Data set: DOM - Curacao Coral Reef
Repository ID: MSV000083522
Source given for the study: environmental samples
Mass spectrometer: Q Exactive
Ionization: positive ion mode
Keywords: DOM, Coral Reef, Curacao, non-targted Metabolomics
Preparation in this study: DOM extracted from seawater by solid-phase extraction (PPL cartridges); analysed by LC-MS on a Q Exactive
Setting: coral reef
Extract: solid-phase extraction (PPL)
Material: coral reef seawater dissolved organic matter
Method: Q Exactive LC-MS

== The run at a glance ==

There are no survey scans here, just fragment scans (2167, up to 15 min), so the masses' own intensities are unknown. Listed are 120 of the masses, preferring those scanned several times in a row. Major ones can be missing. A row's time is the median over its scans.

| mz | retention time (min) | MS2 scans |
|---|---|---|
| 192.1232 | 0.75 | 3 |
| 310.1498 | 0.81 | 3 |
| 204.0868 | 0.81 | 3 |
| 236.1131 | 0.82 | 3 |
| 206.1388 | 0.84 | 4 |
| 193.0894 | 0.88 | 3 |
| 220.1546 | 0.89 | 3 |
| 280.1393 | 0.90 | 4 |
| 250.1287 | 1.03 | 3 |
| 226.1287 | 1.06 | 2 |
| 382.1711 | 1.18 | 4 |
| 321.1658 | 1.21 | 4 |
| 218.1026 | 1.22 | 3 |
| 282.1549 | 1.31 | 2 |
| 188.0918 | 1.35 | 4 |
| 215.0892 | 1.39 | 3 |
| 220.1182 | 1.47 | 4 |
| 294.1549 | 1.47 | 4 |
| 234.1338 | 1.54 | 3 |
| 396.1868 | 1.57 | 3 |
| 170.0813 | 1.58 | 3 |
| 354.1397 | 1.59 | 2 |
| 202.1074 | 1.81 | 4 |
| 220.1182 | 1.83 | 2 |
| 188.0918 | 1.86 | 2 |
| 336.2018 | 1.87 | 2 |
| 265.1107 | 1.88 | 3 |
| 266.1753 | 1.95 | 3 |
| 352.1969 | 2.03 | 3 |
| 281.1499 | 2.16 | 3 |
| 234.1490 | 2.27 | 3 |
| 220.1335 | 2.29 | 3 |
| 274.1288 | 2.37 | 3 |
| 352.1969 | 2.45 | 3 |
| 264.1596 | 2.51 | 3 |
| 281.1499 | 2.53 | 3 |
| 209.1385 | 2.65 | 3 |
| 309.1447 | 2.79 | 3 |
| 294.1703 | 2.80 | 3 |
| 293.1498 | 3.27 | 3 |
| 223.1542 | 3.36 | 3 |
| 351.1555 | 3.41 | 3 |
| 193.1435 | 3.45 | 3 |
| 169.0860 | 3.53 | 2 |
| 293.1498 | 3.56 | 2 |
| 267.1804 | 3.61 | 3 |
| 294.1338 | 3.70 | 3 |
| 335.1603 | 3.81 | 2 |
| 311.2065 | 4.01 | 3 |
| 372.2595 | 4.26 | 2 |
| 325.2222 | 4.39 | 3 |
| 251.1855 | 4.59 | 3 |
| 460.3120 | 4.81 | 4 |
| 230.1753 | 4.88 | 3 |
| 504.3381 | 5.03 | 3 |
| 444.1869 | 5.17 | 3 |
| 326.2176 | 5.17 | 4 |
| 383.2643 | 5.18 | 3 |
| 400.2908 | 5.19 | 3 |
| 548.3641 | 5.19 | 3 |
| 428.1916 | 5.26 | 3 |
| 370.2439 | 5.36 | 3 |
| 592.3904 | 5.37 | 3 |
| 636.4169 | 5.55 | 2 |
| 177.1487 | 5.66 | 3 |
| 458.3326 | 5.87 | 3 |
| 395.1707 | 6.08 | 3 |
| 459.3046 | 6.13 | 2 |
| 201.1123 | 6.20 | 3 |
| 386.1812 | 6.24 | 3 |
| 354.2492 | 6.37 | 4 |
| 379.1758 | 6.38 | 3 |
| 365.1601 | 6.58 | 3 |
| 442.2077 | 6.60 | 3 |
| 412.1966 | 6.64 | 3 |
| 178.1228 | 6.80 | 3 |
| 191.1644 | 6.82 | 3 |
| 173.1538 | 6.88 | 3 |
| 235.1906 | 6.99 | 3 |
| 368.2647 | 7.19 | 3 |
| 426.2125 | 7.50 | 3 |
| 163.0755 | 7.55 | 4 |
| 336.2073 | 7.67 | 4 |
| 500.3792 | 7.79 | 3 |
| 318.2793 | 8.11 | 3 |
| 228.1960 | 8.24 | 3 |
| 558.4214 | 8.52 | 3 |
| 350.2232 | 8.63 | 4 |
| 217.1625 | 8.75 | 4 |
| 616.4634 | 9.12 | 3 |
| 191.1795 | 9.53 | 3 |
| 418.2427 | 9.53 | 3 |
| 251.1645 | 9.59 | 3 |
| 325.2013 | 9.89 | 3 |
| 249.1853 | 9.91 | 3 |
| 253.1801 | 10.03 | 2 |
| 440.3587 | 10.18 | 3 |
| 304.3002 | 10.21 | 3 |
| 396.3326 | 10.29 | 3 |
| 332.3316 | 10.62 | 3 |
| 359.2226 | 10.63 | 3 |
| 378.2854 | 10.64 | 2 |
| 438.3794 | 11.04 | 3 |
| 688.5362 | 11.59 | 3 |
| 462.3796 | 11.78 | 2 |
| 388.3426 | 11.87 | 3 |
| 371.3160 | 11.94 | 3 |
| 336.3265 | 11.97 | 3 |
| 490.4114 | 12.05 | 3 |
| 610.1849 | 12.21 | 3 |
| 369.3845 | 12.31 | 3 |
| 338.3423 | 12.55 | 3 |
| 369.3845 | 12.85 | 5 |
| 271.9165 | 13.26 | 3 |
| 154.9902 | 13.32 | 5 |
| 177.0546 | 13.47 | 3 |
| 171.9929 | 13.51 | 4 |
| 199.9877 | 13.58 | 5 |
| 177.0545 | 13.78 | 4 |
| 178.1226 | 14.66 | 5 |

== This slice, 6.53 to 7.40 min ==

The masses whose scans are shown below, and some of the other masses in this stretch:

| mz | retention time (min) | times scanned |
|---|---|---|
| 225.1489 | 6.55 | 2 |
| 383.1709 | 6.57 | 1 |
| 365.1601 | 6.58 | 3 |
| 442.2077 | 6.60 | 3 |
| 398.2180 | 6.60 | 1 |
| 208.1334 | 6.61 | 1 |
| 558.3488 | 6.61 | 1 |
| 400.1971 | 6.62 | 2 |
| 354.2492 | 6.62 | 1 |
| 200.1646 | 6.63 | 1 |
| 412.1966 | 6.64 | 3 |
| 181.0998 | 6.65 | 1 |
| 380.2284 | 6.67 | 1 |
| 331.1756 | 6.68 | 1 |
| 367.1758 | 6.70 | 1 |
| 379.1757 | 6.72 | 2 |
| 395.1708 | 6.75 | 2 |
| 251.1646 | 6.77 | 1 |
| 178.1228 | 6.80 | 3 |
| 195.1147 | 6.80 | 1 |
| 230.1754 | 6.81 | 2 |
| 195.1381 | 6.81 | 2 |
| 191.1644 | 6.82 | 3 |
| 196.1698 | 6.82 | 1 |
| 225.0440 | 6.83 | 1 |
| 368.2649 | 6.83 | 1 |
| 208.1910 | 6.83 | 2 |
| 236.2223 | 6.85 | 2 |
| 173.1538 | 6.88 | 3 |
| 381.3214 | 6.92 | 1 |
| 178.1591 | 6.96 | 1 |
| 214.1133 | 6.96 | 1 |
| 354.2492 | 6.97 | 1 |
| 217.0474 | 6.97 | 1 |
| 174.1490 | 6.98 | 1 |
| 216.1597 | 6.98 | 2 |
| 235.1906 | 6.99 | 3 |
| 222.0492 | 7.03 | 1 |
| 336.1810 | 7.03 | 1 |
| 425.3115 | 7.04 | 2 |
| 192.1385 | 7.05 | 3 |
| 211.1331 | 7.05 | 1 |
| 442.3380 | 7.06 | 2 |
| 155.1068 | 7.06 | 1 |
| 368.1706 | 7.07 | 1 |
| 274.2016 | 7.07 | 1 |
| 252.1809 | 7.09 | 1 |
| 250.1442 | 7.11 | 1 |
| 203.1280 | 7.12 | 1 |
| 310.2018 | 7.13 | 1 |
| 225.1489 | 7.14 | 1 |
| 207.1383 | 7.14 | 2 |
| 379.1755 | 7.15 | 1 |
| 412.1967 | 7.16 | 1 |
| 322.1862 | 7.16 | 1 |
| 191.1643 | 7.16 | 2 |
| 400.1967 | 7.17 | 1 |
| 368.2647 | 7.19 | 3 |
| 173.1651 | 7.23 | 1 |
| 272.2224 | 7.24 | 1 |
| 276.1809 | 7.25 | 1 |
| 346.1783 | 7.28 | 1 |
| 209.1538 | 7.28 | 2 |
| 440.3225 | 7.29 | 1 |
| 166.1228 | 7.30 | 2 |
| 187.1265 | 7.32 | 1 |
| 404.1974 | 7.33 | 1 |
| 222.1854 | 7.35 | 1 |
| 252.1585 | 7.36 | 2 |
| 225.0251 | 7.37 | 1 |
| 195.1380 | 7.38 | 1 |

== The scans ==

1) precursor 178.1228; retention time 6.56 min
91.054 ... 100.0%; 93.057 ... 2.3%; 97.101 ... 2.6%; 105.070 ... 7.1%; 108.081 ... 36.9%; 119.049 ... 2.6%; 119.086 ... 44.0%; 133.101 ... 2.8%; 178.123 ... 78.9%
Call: Likely formula C11H15NO ([M+H]+, ion C11H16NO+). Class: Benzene and substituted derivatives.
Annotated peaks: 91.054 C7H7+ (loss of C4H9NO); 105.070 C8H9+ (loss of C3H7NO); 108.081 C7H10N+ (loss of C4H6O); 119.086 C9H11+ (loss of C2H5NO); 178.123 precursor

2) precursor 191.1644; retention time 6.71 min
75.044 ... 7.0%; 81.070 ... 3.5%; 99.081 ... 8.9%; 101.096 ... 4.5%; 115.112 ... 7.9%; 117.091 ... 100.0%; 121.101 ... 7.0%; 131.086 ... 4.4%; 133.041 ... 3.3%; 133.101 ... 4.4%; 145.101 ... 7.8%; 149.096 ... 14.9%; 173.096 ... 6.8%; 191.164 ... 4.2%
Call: Likely formula C10H22O3 ([M+H]+, ion C10H23O3+).
Annotated peaks: 75.044 C3H7O2+; 99.081 C6H11O+; 101.096 C6H13O+ (loss of C4H10O2); 115.112 C7H15O+ (loss of C3H8O2); 117.091 C6H13O2+ (loss of C4H10O); 121.101 C9H13+; 191.164 precursor

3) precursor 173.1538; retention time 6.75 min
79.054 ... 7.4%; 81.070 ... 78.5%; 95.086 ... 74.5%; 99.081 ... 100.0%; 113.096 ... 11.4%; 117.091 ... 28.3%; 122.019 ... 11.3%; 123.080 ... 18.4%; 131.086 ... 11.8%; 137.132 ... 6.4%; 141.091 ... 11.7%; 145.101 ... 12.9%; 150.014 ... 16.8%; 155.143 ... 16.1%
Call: Likely formula C10H20O2 ([M+H]+, ion C10H21O2+).
Annotated peaks: 79.054 C6H7+; 81.070 C6H9+; 95.086 C7H11+; 99.081 C6H11O+ (loss of C4H10O); 113.096 C7H13O+ (loss of C3H8O); 117.091 C6H13O2+ (loss of C4H8); 137.132 C10H17+ (loss of 2 H2O); 155.143 C10H19O+ (loss of H2O)

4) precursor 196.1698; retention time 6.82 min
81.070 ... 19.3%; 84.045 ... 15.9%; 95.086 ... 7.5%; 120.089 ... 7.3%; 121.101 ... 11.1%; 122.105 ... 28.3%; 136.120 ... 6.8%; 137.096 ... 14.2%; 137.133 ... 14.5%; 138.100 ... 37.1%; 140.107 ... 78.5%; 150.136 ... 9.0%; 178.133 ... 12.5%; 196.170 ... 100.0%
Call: Ion formula C12H22NO+; adduct and structure open.
Annotated peaks: 81.070 C6H9+; 84.045 C4H6NO+; 95.086 C7H11+; 121.101 C9H13+ (loss of C3H9NO); 137.096 C9H13O+ (loss of C3H9N); 137.133 C10H17+ (loss of C2H5NO); 140.107 C8H14NO+ (loss of C4H8); 196.170 precursor
Ranked candidates for C12H21NO [M+H]+: Cornifronin A, CCCCC(C)C=C(C)C=CC(N)=O, p=0.09; CCCC=CC=CC(=O)NC(C)CC (in silico), p=0.03; none of these, p=0.88

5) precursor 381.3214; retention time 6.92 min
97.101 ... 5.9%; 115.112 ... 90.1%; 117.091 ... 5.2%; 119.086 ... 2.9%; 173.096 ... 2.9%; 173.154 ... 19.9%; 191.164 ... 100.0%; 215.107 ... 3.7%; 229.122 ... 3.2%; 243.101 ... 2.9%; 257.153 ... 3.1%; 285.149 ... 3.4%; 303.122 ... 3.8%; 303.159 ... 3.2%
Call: Ion formula C20H45O6+; adduct and structure open. Class: Organooxygen compounds.
Annotated peaks: 97.101 C7H13+; 115.112 C7H15O+; 117.091 C6H13O2+; 173.154 C10H21O2+; 191.164 C10H23O3+

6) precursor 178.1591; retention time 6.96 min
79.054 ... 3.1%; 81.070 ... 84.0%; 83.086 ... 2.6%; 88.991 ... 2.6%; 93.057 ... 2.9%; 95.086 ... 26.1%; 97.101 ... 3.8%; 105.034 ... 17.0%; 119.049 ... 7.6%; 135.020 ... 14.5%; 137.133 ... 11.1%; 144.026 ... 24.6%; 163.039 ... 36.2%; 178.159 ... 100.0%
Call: Ion formula probably C12H20N+.
Annotated peaks: 81.070 C6H9+ (loss of C6H11N); 95.086 C7H11+ (loss of C5H9N); 97.101 C7H13+ (loss of C5H7N); 137.133 C10H17+ (loss of C2H3N); 178.159 precursor

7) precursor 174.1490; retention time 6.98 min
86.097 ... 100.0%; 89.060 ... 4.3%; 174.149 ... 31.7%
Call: Likely formula C9H19NO2 ([M+H]+, ion C9H20NO2+).
Annotated peaks: 86.097 C5H12N+ (loss of C4H8O2); 174.149 precursor

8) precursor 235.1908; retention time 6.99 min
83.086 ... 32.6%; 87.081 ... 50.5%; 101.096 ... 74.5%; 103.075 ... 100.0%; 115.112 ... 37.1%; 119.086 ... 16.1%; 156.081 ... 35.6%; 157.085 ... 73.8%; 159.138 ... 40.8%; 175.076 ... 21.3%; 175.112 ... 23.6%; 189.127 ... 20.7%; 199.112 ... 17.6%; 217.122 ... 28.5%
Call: Likely formula C12H26O4 ([M+H]+, ion C12H27O4+).
Annotated peaks: 83.086 C6H11+; 87.081 C5H11O+; 101.096 C6H13O+; 103.075 C5H11O2+; 115.112 C7H15O+; 119.086 C9H11+; 159.138 C9H19O2+ (loss of C3H8O2)

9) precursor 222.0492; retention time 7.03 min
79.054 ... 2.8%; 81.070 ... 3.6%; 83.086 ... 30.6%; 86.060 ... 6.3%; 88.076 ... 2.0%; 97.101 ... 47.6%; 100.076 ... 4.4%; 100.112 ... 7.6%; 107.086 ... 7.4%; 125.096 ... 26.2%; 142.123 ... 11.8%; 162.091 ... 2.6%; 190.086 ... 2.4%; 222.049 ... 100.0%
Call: [M+H]+ of C8H16BrNO; best candidate, uncertain: 8-bromooctanamide, NC(=O)CCCCCCCBr. Class: Fatty Acyls.
Annotated peaks: 79.054 C6H7+; 81.070 C6H9+; 83.086 C6H11+; 86.060 C4H8NO+; 88.076 C4H10NO+; 97.101 C7H13+; 100.076 C5H10NO+; 100.112 C6H14N+; 107.086 C8H11+; 142.123 C8H16NO+ (loss of HBr); 222.049 precursor
Ranked candidates for C8H16BrNO [M+H]+: 8-bromooctanamide, NC(=O)CCCCCCCBr, p=0.51; none of these, p=0.49

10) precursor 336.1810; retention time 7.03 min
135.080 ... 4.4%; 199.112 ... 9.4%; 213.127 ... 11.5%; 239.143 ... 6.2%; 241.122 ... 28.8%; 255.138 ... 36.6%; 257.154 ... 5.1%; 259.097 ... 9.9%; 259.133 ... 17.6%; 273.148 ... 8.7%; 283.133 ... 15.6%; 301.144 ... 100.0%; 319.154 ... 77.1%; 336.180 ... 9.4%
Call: Ion formula C18H26NO5+; adduct and structure open.
Annotated peaks: 135.080 C9H11O+; 199.112 C14H15O+; 213.127 C15H17O+; 239.143 C17H19O+; 241.122 C16H17O2+; 255.138 C17H19O2+; 257.154 C17H21O2+ (loss of CH5NO3); 259.097 C15H15O4+; 259.133 C16H19O3+ (loss of C2H7NO2); 273.148 C17H21O3+ (loss of CH5NO2); 283.133 C18H19O3+ (loss of 2 H2O + NH3); 301.144 C18H21O4+ (loss of H2O + NH3); 319.154 C18H23O5+ (loss of NH3); 336.180 precursor

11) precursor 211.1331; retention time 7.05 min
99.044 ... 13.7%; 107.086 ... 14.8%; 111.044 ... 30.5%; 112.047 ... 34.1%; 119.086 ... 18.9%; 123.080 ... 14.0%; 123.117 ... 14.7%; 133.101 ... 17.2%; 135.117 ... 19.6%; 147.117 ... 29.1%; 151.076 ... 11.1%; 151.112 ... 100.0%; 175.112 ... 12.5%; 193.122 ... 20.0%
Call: Likely formula C12H18O3 ([M+H]+, ion C12H19O3+).
Annotated peaks: 99.044 C5H7O2+; 107.086 C8H11+; 111.044 C6H7O2+; 119.086 C9H11+ (loss of C3H8O3); 123.080 C8H11O+ (loss of C4H8O2); 123.117 C9H15+ (loss of C3H4O3); 133.101 C10H13+ (loss of C2H6O3); 135.117 C10H15+ (loss of C2H4O3); 147.117 C11H15+ (loss of CH2O2 + H2O); 151.076 C9H11O2+ (loss of C3H8O); 151.112 C10H15O+ (loss of C2H4O2); 175.112 C12H15O+ (loss of 2 H2O); 193.122 C12H17O2+ (loss of H2O)
Ranked candidates for C12H18O3 [M+H]+: Jasmonic acid, CCC=CCC1C(=O)CCC1CC(=O)O, p=0.14; none of these, p=0.86

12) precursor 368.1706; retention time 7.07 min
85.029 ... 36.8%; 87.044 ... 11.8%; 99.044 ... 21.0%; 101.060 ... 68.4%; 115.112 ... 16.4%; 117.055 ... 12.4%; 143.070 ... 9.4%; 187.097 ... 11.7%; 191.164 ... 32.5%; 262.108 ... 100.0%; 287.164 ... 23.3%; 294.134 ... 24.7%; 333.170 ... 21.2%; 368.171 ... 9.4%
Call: Ion formula probably C18H26NO7+.
Annotated peaks: 85.029 C4H5O2+; 87.044 C4H7O2+; 99.044 C5H7O2+; 101.060 C5H9O2+; 115.112 C7H15O+; 117.055 C5H9O3+; 143.070 C7H11O3+; 187.097 C9H15O4+; 262.108 C14H16NO4+; 294.134 C15H20NO5+ (loss of C3H6O2); 368.171 precursor

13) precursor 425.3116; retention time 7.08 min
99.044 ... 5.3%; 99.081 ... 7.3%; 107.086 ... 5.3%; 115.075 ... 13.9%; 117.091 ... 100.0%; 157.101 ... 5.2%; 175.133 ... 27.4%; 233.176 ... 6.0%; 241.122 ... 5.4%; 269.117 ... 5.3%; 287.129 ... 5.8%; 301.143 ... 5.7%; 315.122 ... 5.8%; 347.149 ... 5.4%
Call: [M+H]+ of C21H44O8; best candidate, uncertain: PPG (7), CC(O)COC(C)COC(C)COC(C)COC(C)COC(C)COC(C)CO. Class: Organooxygen compounds.
Annotated peaks: 99.044 C5H7O2+; 99.081 C6H11O+; 107.086 C8H11+; 115.075 C6H11O2+; 117.091 C6H13O2+; 157.101 C12H13+; 175.133 C9H19O3+; 233.176 C12H25O4+
Ranked candidates for C21H44O8 [M+H]+: PPG (7), CC(O)COC(C)COC(C)COC(C)COC(C)COC(C)COC(C)CO, p=0.54; CC(O)COCC(C)OCC(C)OCC(C)OCC(C)OCC(C)OCC(C)O, p=0.17; none of these, p=0.29

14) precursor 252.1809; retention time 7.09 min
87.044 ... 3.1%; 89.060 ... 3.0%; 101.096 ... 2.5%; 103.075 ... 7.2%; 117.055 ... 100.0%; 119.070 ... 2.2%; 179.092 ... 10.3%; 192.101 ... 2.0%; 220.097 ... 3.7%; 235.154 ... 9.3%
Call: Ion formula C11H26NO5+; adduct and structure open. Class: Carboxylic acids and derivatives.
Annotated peaks: 103.075 C5H11O2+; 117.055 C5H9O3+; 179.092 C7H15O5+ (loss of C4H11N); 235.154 C11H23O5+ (loss of NH3)

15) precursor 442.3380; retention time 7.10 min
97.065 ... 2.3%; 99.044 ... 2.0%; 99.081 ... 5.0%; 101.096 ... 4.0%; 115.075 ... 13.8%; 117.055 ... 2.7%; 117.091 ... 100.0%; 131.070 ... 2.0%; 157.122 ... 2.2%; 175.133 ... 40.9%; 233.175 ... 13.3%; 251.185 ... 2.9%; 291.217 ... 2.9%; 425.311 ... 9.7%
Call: Appears at about the same time as scan 13, and the two masses fit one molecule, C21H44O8, as [M+H]+ there and [M+NH4]+ here. [M+NH4]+ of C21H44O8, probably PPG (7), CC(O)COC(C)COC(C)COC(C)COC(C)COC(C)COC(C)CO. Class: Organooxygen compounds.
Annotated peaks: 99.081 C6H11O+; 115.075 C6H11O2+; 117.091 C6H13O2+; 175.133 C9H19O3+; 233.175 C12H25O4+; 425.311 C21H45O8+ (loss of NH3)
Ranked candidates for C21H44O8 [M+NH4]+: PPG (7), CC(O)COC(C)COC(C)COC(C)COC(C)COC(C)COC(C)CO, p=0.76; CC(O)COCC(C)OCC(C)OCC(C)OCC(C)OCC(C)OCC(C)O, p=0.04; none of these, p=0.20

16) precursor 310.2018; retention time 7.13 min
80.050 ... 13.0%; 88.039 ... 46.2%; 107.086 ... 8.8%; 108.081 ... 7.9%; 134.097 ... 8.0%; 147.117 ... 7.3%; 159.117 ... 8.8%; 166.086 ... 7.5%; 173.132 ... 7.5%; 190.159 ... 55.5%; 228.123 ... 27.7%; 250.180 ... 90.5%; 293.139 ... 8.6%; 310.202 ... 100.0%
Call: Ion formula C17H28NO4+; adduct and structure open. Class: Carboxylic acids and derivatives.
Annotated peaks: 80.050 C5H6N+; 88.039 C3H6NO2+; 107.086 C8H11+; 108.081 C7H10N+; 134.097 C9H12N+; 147.117 C11H15+; 159.117 C12H15+; 166.086 C9H12NO2+; 173.132 C13H17+; 190.159 C13H20N+; 228.123 C11H18NO4+ (loss of C6H10); 250.180 C15H24NO2+ (loss of C2H4O2); 310.202 precursor

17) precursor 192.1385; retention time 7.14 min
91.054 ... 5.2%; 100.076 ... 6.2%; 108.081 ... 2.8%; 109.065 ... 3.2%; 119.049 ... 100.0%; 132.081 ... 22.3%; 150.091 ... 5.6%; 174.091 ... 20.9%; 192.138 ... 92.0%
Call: [M+H]+ of C12H17NO, probably DEET, CCN(CC)C(=O)c1cccc(C)c1. Class: Benzene and substituted derivatives.
Annotated peaks: 91.054 C7H7+ (piece *c1cccc(C)c1); 100.076 C5H10NO+ (piece *C(=O)N(CC)CC); 119.049 C8H7O+ (piece *C(=O)c1cccc(C)c1); 132.081 C9H10N+ (loss of C3H8O); 150.091 C9H12NO+ (loss of C3H6); 192.138 precursor
Ranked candidates for C12H17NO [M+H]+: DEET, CCN(CC)C(=O)c1cccc(C)c1, p=0.90; none of these, p=0.10

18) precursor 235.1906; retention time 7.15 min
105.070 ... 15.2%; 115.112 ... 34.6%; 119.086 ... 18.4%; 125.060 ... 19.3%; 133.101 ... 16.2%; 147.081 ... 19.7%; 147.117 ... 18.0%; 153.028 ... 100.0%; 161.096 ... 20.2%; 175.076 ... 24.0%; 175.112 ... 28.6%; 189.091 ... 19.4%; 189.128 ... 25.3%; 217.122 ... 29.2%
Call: Likely formula C12H26O4 ([M+H]+, ion C12H27O4+).

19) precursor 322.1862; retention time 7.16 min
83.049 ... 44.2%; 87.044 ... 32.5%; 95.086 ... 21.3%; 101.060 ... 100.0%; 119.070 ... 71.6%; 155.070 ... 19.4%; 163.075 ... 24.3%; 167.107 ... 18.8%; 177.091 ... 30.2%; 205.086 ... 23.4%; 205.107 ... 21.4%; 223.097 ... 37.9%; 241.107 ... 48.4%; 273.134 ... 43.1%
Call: Likely formula C14H24O7 ([M+NH4]+, ion C14H28NO7+).
Annotated peaks: 83.049 C5H7O+; 87.044 C4H7O2+; 95.086 C7H11+; 101.060 C5H9O2+; 119.070 C5H11O3+; 155.070 C8H11O3+; 163.075 C10H11O2+; 167.107 C10H15O2+; 177.091 C11H13O2+; 205.086 C12H13O3+; 205.107 C9H17O5+; 223.097 C12H15O4+; 241.107 C12H17O5+; 273.134 C13H21O6+
Ranked candidates for C14H24O7 [M+NH4]+: COC(=O)CC(C)OC(=O)CC(C)OC(=O)CC(C)OC, p=0.14; none of these, p=0.86

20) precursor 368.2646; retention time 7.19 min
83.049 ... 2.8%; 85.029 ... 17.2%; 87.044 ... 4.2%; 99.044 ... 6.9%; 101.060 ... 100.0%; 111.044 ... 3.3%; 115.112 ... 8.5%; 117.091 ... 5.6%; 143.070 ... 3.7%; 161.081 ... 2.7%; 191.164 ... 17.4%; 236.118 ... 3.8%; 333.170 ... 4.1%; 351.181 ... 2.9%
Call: Likely formula C17H34O7 ([M+NH4]+, ion C17H38NO7+).
Annotated peaks: 85.029 C4H5O2+; 87.044 C4H7O2+; 99.044 C5H7O2+; 101.060 C5H9O2+; 115.112 C7H15O+; 117.091 C6H13O2+; 191.164 C10H23O3+

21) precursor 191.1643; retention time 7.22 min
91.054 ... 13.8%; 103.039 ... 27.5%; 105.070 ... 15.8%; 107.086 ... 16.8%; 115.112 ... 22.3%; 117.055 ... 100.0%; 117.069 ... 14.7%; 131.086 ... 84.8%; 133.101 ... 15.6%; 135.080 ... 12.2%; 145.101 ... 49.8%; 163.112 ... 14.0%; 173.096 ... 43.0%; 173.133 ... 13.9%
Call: Ion formula probably C10H23O3+. Some main peaks are unassigned, so the spectrum may be mixed.

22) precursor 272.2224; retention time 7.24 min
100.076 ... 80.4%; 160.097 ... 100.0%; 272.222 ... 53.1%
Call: Likely formula C15H29NO3 ([M+H]+, ion C15H30NO3+). A better scan would help confirm this.
Annotated peaks: 100.076 C5H10NO+; 160.097 C7H14NO3+; 272.222 precursor

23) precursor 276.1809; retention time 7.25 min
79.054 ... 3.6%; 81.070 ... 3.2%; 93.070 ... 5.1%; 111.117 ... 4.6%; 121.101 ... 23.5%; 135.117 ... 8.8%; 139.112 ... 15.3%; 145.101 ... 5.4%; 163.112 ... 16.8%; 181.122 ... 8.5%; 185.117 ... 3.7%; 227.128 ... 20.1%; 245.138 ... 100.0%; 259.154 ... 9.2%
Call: Ion formula C13H26NO5+; adduct and structure open.
Annotated peaks: 93.070 C7H9+; 111.117 C8H15+; 121.101 C9H13+; 135.117 C10H15+; 139.112 C9H15O+; 145.101 C11H13+; 163.112 C11H15O+; 181.122 C11H17O2+; 227.128 C12H19O4+; 245.138 C12H21O5+ (loss of CH5N); 259.154 C13H23O5+ (loss of NH3)

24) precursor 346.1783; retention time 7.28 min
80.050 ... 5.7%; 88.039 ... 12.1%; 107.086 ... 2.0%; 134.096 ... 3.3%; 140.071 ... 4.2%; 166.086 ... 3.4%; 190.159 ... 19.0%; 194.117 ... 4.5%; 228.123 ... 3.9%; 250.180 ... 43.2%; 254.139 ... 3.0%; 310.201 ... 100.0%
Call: Likely formula C17H28ClNO4 ([M+H]+, ion C17H29ClNO4+).
Annotated peaks: 80.050 C5H6N+; 88.039 C3H6NO2+; 140.071 C7H10NO2+; 190.159 C13H20N+; 194.117 C11H16NO2+; 250.180 C15H24NO2+ (loss of C2H5ClO2); 310.201 C17H28NO4+ (loss of HCl)

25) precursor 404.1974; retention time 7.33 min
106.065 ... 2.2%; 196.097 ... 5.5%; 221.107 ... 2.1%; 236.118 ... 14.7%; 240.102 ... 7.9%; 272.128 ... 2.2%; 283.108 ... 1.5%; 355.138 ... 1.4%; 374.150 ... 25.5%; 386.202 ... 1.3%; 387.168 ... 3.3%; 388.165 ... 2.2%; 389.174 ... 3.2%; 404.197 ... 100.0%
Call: Likely formula C24H25N3O3 ([M+H]+, ion C24H26N3O3+).
Annotated peaks: 106.065 C7H8N+; 196.097 C10H14NO3+; 221.107 C15H13N2+; 236.118 C15H14N3+; 240.102 C15H14NO2+; 272.128 C16H18NO3+; 283.108 C16H15N2O3+; 374.150 C22H20N3O3+ (loss of C2H6); 388.165 C23H22N3O3+ (loss of CH4); 389.174 C23H23N3O3+•; 404.197 precursor

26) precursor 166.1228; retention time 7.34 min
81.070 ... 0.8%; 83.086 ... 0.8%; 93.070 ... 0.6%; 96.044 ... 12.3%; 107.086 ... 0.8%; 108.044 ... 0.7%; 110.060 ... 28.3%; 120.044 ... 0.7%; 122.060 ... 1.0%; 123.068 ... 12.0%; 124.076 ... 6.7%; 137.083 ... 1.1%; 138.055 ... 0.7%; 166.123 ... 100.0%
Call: Ion formula C10H16NO+; adduct and structure open.
Annotated peaks: 96.044 C5H6NO+ (loss of C5H10); 110.060 C6H8NO+ (loss of C4H8); 123.068 C7H9NO+•; 124.076 C7H10NO+ (loss of C3H6); 166.123 precursor

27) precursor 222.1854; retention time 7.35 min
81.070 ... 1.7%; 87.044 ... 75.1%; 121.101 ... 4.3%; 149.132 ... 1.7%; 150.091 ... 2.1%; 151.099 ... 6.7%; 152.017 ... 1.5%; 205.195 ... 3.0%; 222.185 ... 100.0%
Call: Ion formula probably C14H24NO+.

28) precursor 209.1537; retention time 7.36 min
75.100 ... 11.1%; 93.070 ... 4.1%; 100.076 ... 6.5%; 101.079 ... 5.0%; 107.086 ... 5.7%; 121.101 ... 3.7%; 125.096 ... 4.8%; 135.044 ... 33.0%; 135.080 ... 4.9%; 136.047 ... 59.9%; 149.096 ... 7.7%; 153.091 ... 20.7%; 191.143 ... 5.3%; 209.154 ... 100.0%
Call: Likely formula C13H20O2 ([M+H]+, ion C13H21O2+).

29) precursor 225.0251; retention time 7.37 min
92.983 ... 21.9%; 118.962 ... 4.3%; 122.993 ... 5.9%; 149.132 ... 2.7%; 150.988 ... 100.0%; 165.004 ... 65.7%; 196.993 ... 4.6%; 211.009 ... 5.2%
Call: Ion formula probably C7H13O4S2+.
Annotated peaks: 92.983 C2H5S2+; 118.962 C3H3OS2+; 122.993 C3H7OS2+; 150.988 C4H7O2S2+ (loss of C3H6O2); 165.004 C5H9O2S2+ (loss of C2H4O2); 196.993 C5H9O4S2+ (loss of C2H4); 211.009 C6H11O4S2+ (loss of CH2)

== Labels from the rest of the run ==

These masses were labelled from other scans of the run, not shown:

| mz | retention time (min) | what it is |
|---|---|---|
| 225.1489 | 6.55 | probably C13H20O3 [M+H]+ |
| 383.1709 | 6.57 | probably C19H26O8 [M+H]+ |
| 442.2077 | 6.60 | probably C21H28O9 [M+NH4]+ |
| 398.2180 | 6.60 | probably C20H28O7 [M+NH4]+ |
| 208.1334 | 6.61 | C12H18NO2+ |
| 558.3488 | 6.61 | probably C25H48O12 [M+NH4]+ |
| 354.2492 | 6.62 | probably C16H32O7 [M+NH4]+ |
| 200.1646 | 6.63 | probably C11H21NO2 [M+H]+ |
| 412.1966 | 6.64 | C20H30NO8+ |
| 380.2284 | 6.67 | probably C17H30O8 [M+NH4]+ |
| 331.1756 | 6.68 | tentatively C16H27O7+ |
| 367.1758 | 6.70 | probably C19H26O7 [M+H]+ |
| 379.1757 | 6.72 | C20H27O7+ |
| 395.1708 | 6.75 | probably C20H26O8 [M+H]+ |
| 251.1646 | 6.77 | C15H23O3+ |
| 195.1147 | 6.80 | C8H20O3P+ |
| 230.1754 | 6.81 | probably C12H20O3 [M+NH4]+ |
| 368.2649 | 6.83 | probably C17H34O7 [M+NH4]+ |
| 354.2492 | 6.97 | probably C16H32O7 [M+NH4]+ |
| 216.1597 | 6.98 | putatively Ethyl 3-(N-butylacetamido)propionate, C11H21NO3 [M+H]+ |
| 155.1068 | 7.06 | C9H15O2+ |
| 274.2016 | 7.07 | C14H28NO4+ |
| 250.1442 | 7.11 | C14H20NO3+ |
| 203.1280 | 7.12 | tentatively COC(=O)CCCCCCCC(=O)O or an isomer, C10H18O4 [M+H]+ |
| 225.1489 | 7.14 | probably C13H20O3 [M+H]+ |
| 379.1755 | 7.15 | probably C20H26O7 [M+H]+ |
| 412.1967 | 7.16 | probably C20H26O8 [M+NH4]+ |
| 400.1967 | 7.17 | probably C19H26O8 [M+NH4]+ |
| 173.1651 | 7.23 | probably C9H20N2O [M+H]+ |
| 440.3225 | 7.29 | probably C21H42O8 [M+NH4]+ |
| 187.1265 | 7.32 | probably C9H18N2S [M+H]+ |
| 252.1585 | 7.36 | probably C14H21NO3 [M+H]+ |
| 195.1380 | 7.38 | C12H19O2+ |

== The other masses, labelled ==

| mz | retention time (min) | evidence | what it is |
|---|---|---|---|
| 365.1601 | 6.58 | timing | probably [M+H-H2O]+ of the molecule that gives 383.1709 (C19H26O8) |
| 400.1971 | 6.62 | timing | probably [M+NH4]+ of the molecule that gives 383.1709 (C19H26O8) |
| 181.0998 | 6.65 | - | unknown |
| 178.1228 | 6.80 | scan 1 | probably C11H15NO [M+H]+ |
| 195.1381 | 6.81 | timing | probably [M+H-H2O]+ of the molecule that gives 230.1754 (C12H20O3) |
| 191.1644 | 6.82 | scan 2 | probably C10H22O3 [M+H]+ |
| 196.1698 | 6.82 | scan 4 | C12H22NO+ |
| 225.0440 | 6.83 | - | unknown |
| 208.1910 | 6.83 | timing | probably [M+NH4]+ of the molecule that gives 191.1644 (C10H22O3) |
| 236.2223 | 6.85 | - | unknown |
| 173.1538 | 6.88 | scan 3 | probably C10H20O2 [M+H]+ |
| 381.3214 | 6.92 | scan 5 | C20H45O6+ |
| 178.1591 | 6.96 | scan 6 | tentatively C12H20N+ |
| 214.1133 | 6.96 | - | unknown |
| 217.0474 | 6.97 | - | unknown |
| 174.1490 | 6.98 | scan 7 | probably C9H19NO2 [M+H]+ |
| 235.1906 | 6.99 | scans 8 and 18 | probably C12H26O4 [M+H]+ |
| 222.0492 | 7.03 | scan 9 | tentatively 8-bromooctanamide, C8H16BrNO [M+H]+ |
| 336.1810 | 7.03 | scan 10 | C18H26NO5+ |
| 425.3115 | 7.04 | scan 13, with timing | probably [M+H]+ of the molecule that gives 442.3380 (likely PPG (7)), usually a lab contaminant |
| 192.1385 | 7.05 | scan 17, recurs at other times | likely DEET, C12H17NO [M+H]+ (perhaps background, or a peak's tail) |
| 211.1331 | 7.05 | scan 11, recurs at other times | probably C12H18O3 [M+H]+ (perhaps background, or a peak's tail) |
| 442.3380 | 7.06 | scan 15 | likely PPG (7), C21H44O8 [M+NH4]+, usually a lab contaminant |
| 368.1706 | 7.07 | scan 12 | tentatively C18H26NO7+ |
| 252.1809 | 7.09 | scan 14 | C11H26NO5+ |
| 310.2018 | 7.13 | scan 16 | C17H28NO4+ |
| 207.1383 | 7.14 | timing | probably [M+H-H2O]+ of the molecule that gives 225.1489 (C13H20O3) |
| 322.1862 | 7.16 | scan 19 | probably C14H24O7 [M+NH4]+ |
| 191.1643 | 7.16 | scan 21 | tentatively C10H23O3+ (the spectrum may be mixed) |
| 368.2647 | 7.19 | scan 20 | probably C17H34O7 [M+NH4]+ |
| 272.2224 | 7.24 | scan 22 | probably C15H29NO3 [M+H]+ |
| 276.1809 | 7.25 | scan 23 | C13H26NO5+ |
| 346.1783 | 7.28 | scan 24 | probably C17H28ClNO4 [M+H]+ |
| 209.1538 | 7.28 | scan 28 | probably C13H20O2 [M+H]+ |
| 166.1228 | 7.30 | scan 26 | C10H16NO+ |
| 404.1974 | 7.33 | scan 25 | probably C24H25N3O3 [M+H]+ |
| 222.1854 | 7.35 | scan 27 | tentatively C14H24NO+ |
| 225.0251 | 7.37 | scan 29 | tentatively C7H13O4S2+ |

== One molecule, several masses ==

- At 6.57 min, 3 masses probably come from one molecule, C19H26O8: 383.1709 [M+H]+, 400.1971 [M+NH4]+ and 365.1601 [M+H-H2O]+.
- At 6.81 min, 2 masses probably come from one molecule, C12H20O3: 230.1754 [M+NH4]+ and 195.1381 [M+H-H2O]+.
- At 6.82 min, 2 masses probably come from one molecule, C10H22O3: 191.1644 [M+H]+ and 208.1910 [M+NH4]+.
- At 7.06 min, 2 masses probably come from one molecule, likely PPG (7) (C21H44O8), usually a lab contaminant: 442.3380 [M+NH4]+ and 425.3115 [M+H]+.
- At 7.14 min, 2 masses probably come from one molecule, C13H20O3: 225.1489 [M+H]+ and 207.1383 [M+H-H2O]+.